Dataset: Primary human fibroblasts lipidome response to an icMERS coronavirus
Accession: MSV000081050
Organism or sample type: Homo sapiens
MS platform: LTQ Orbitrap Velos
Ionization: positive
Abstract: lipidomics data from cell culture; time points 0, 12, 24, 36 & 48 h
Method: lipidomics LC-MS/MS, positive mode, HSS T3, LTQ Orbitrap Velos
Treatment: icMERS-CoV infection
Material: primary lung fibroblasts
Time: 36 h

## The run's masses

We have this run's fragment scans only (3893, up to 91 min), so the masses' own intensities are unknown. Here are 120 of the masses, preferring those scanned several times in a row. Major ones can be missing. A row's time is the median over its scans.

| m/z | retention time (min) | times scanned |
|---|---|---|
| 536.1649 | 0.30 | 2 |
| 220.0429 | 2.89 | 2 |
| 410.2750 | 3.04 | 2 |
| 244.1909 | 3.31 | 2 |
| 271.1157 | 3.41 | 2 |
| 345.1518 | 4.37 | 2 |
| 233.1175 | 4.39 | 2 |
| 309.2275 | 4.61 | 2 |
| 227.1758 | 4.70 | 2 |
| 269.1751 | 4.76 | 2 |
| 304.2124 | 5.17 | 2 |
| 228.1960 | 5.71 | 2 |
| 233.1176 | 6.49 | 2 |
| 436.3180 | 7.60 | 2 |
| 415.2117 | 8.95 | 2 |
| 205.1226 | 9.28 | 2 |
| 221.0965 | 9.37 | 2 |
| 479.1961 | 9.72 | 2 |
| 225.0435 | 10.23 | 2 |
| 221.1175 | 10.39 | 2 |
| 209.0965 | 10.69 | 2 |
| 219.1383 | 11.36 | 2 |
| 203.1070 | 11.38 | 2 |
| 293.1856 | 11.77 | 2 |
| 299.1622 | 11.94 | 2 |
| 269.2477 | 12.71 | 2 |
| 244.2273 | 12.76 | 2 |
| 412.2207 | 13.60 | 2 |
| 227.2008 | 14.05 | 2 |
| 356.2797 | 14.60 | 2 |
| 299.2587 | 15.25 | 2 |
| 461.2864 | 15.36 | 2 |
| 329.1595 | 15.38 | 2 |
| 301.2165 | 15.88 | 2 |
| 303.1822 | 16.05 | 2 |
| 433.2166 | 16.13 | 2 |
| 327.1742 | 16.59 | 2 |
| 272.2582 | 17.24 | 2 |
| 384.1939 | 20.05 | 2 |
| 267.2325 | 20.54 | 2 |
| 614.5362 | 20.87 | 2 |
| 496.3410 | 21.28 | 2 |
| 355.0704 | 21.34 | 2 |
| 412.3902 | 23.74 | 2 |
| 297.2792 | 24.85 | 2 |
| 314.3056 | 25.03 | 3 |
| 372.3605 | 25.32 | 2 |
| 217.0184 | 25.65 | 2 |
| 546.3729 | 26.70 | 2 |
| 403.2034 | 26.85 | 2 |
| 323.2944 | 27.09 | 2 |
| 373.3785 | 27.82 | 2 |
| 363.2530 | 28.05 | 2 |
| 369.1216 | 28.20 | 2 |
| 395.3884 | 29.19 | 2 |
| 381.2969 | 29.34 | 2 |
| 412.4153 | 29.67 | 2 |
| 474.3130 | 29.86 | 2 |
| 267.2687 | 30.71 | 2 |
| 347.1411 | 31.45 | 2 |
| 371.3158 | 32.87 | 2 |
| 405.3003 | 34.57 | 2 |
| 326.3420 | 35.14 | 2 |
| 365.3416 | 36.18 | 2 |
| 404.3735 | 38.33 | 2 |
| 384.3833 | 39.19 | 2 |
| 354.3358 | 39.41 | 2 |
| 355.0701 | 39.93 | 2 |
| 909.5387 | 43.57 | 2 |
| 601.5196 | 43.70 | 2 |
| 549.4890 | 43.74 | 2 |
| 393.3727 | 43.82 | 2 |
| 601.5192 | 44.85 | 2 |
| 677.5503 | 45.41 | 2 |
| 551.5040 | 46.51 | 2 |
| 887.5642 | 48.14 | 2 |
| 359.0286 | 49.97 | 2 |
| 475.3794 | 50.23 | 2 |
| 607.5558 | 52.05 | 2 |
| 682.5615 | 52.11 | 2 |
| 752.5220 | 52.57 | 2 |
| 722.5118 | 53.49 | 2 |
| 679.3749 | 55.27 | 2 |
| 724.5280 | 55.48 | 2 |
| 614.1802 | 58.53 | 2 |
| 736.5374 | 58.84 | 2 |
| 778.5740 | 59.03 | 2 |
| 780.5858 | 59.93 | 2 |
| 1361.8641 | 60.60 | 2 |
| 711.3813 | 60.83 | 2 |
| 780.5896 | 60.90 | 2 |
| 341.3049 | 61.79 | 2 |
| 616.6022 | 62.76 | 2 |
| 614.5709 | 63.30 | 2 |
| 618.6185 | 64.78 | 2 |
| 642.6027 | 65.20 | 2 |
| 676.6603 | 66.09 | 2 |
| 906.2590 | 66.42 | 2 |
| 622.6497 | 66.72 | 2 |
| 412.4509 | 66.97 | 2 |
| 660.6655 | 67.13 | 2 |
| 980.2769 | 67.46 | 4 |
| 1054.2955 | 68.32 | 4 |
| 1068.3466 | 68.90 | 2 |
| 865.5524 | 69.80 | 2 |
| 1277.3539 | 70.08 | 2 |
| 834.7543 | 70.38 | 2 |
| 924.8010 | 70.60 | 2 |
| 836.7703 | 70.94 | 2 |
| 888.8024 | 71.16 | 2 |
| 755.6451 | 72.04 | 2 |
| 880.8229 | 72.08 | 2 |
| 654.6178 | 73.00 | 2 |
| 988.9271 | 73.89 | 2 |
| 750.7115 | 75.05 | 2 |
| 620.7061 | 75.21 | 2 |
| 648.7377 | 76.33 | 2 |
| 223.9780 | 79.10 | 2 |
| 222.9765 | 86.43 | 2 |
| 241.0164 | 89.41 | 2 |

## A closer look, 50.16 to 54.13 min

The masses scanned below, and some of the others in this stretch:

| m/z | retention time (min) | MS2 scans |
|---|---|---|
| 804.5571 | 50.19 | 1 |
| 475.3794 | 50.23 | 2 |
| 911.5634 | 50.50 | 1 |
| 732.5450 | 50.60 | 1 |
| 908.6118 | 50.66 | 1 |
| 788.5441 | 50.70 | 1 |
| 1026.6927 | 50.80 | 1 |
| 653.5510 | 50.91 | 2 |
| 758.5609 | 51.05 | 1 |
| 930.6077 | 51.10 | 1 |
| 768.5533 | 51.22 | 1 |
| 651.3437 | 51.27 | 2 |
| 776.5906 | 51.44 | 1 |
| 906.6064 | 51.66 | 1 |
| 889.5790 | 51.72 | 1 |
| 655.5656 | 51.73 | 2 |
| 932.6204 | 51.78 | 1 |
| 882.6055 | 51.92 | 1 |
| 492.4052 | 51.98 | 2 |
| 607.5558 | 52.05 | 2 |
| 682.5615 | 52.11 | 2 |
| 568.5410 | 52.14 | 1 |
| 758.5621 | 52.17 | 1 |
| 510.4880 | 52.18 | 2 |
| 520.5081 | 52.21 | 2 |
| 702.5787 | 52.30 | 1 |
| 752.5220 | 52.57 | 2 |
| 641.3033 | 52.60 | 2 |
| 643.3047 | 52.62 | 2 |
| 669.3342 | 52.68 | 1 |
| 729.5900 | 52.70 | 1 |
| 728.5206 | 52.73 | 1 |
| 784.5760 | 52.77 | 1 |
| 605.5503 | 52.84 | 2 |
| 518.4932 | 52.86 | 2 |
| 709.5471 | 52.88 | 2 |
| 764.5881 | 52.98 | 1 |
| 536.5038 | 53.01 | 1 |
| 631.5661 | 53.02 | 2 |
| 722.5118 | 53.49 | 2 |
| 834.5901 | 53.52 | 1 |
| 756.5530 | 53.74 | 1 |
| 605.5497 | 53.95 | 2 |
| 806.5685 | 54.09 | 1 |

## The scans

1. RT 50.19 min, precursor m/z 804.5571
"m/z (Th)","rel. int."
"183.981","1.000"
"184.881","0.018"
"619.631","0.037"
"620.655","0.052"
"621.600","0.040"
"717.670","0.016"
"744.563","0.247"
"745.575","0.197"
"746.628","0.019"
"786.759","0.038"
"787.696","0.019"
Tentative composition C46H79NO8P+. This scan alone may not settle the call. Much of the strong signal is not assigned to this ion.

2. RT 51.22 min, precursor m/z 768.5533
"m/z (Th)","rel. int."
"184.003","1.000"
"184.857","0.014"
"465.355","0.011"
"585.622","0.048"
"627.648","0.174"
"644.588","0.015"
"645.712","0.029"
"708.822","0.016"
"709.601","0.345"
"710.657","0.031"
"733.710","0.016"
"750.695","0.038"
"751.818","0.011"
Tentative composition C43H79NO8P+. Class: Glycerophospholipids.

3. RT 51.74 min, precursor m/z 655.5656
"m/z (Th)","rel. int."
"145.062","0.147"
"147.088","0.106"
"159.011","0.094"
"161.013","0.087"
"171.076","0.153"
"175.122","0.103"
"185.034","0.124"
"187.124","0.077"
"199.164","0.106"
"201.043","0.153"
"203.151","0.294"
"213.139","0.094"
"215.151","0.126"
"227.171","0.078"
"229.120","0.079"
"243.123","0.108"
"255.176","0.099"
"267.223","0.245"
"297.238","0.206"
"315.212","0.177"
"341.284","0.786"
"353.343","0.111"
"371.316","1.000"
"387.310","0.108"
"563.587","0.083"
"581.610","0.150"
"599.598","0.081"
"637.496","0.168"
Ion formula C43H75O4+; adduct and structure open. This scan alone may not settle the call.

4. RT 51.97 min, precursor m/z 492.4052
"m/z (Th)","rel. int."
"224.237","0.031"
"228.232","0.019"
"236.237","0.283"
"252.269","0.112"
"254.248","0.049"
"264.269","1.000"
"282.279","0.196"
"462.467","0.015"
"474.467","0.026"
Tentative composition C30H54NO4+.
Peaks:
- 236.237: C16H30N+
- 252.269: C17H34N+
- 254.248: C16H32NO+
- 264.269: C18H34N+
- 282.279: C18H36NO+

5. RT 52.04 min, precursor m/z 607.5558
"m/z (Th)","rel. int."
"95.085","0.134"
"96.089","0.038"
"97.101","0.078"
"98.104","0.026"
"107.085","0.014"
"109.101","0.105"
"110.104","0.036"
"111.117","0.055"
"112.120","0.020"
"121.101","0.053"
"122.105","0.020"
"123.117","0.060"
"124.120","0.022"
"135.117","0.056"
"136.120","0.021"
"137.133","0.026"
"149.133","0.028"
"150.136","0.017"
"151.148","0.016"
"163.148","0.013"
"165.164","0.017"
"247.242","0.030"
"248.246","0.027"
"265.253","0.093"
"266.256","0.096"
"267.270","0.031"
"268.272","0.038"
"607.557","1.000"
Fragments with one fitting formula: 165.164 C12H21+, 163.148 C12H19+, 151.148 C11H19+, 149.133 C11H17+, 137.133 C10H17+, 135.117 C10H15+, 123.117 C9H15+, 121.101 C9H13+, 111.117 C8H15+, 109.101 C8H13+, 107.085 C8H11+, 97.101 C7H13+, 95.085 C7H11+. No confident formula. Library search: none.

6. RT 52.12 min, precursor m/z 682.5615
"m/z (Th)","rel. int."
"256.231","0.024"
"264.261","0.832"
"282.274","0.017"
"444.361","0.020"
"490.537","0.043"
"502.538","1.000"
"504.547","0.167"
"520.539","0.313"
Tentative composition C40H76NO7+. This scan alone may not settle the call.

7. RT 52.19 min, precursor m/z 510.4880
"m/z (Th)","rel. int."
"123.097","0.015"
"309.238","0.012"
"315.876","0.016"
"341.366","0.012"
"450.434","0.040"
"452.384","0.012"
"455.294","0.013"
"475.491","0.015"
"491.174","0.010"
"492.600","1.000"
Tentative composition C32H64NO3+. This scan alone may not settle the call. Much of the strong signal is not assigned to this ion.

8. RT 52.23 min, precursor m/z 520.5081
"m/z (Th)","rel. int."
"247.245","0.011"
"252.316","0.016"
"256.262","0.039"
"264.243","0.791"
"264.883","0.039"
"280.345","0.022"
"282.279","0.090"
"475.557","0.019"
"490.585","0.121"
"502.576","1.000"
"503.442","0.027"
Ion formula C34H66NO2+; adduct and structure open. This scan alone may not settle the call. Much of the strong signal is not assigned to this ion.

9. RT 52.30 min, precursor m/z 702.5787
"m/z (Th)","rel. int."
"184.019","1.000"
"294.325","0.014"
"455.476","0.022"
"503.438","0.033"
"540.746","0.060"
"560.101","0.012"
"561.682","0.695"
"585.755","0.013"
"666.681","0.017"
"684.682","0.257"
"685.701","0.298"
Tentative composition C40H78NO8+. The selected precursor is its M+2 isotope peak.

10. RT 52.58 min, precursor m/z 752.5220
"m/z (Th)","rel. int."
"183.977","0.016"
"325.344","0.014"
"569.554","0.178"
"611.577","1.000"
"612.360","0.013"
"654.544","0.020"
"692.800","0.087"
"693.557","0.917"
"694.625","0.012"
Tentative composition C42H75NO8P+. This scan alone may not settle the call.

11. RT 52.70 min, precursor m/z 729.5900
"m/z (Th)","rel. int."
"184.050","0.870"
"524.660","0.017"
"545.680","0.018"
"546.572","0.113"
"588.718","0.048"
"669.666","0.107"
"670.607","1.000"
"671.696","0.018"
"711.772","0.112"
Tentative composition C41H82N2O6P+. This scan alone may not settle the call.

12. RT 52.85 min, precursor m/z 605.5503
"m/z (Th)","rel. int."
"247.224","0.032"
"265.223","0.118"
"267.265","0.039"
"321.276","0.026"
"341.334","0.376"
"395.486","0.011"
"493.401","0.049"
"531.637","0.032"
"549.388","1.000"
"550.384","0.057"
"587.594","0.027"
Ion formula C39H73O4+; adduct and structure open. This scan alone may not settle the call. Much of the strong signal is not assigned to this ion.

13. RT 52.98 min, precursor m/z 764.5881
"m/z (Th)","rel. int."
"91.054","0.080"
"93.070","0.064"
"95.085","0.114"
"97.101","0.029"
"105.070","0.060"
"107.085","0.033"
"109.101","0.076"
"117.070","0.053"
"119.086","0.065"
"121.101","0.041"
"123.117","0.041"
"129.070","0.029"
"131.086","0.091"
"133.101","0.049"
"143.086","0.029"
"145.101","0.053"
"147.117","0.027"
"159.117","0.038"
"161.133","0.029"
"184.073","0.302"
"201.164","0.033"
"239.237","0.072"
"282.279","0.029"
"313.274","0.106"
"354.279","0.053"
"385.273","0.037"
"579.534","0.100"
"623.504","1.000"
Fragments with one fitting formula: 145.101 C11H13+, 131.086 C10H11+, 119.086 C9H11+, 117.070 C9H9+, 109.101 C8H13+, 105.070 C8H9+, 95.085 C7H11+, 93.070 C7H9+, 91.054 C7H7+. No confident formula. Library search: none.

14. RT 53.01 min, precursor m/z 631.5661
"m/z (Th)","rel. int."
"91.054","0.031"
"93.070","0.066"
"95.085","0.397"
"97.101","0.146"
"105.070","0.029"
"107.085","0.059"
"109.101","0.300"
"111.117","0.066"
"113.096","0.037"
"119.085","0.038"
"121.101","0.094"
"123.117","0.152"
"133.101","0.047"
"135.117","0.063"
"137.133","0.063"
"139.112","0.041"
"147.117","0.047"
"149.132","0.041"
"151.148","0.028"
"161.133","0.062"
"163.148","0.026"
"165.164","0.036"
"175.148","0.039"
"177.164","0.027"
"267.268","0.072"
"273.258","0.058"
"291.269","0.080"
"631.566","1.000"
Likely formula C41H76O5 ([M+H-H2O]+, ion C41H75O4+). Class: Glycerolipids.
Peaks:
- 91.054: C7H7+
- 93.070: C7H9+
- 95.085: C7H11+
- 97.101: C7H13+
- 105.070: C8H9+
- 107.085: C8H11+
- 109.101: C8H13+
- 111.117: C8H15+
- 113.096: C7H13O+
- 119.085: C9H11+
- 121.101: C9H13+
- 123.117: C9H15+
- 133.101: C10H13+
- 135.117: C10H15+
- 137.133: C10H17+
- 139.112: C9H15O+
- 147.117: C11H15+
- 149.132: C11H17+
- 151.148: C11H19+
- 161.133: C12H17+
- 163.148: C12H19+
- 165.164: C12H21+
- 175.148: C13H19+
- 177.164: C13H21+
- 267.268: C18H35O+
- 273.258: C20H33+
- 291.269: C20H35O+
- 631.566: precursor

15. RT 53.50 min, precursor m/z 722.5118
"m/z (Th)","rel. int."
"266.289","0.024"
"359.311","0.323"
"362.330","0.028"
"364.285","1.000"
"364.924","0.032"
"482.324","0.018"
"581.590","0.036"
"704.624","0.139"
Ion formula C41H73NO7P+; adduct and structure open. Class: Glycerophospholipids. This scan alone may not settle the call.
Peaks:
- 364.285: C22H38NO3+

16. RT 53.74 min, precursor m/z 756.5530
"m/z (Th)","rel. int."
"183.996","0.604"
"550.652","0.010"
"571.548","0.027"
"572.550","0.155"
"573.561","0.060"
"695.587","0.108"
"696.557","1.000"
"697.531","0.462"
Tentative composition C42H79NO8P+. This scan alone may not settle the call.

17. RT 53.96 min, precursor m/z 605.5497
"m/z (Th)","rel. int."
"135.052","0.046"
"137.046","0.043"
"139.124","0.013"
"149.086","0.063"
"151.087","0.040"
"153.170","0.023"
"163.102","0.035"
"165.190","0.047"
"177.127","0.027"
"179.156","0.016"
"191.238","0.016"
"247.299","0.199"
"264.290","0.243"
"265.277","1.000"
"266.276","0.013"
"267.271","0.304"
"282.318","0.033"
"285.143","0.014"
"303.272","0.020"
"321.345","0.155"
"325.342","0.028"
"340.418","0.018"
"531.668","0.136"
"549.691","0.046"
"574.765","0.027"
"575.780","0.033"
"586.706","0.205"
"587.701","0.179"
Tentative composition C39H73O4+. This scan alone may not settle the call. Much of the strong signal is not assigned to this ion.

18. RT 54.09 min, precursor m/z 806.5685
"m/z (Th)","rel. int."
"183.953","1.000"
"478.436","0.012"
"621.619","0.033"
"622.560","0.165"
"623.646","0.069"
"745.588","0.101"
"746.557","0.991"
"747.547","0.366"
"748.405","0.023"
Tentative composition C46H81NO8P+. This scan alone may not settle the call. Much of the strong signal is not assigned to this ion.

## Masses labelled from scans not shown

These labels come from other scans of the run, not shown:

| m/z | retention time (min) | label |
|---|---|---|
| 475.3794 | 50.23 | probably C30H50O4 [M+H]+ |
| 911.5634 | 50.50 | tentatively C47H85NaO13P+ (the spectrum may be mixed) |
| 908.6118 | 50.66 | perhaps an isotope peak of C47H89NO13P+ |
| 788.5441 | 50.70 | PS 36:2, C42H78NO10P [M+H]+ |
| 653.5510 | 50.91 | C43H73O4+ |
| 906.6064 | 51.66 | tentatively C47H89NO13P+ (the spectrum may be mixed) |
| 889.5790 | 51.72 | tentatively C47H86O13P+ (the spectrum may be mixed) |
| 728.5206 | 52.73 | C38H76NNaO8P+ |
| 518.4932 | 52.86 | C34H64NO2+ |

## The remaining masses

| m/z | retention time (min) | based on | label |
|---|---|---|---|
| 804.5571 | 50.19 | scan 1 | tentatively C46H79NO8P+ (the spectrum may be mixed) |
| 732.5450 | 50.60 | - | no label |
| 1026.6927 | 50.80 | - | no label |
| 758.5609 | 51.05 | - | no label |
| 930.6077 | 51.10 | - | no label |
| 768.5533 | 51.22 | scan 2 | tentatively C43H79NO8P+ |
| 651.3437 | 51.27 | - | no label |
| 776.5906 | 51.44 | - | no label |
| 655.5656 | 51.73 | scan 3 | probably C43H75O4+ |
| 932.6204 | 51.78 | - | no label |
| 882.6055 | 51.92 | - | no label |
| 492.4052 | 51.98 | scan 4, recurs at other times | tentatively C30H54NO4+ (perhaps background, or a peak's tail) |
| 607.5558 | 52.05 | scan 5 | no label |
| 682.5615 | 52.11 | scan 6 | tentatively C40H76NO7+ |
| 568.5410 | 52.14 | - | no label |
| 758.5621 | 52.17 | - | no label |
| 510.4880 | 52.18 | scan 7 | tentatively C32H64NO3+ (the spectrum may be mixed) |
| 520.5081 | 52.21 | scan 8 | probably C34H66NO2+ (the spectrum may be mixed) |
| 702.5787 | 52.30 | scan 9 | perhaps an isotope peak of C40H78NO8+ |
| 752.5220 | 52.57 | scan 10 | tentatively C42H75NO8P+ |
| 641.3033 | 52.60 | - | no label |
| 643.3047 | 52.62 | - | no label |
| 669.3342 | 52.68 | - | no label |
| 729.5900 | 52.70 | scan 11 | tentatively C41H82N2O6P+ |
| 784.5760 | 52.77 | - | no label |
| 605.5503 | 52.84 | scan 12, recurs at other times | probably C39H73O4+ (the spectrum may be mixed) (perhaps background, or a peak's tail) |
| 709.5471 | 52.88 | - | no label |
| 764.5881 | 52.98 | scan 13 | no label |
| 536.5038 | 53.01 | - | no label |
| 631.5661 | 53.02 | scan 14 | probably C41H76O5 [M+H-H2O]+ |
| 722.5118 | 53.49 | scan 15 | probably C41H73NO7P+ |
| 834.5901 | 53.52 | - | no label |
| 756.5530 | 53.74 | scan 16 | tentatively C42H79NO8P+ |
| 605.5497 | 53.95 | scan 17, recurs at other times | tentatively C39H73O4+ (the spectrum may be mixed) (perhaps background, or a peak's tail) |
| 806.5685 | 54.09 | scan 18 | tentatively C46H81NO8P+ (the spectrum may be mixed) |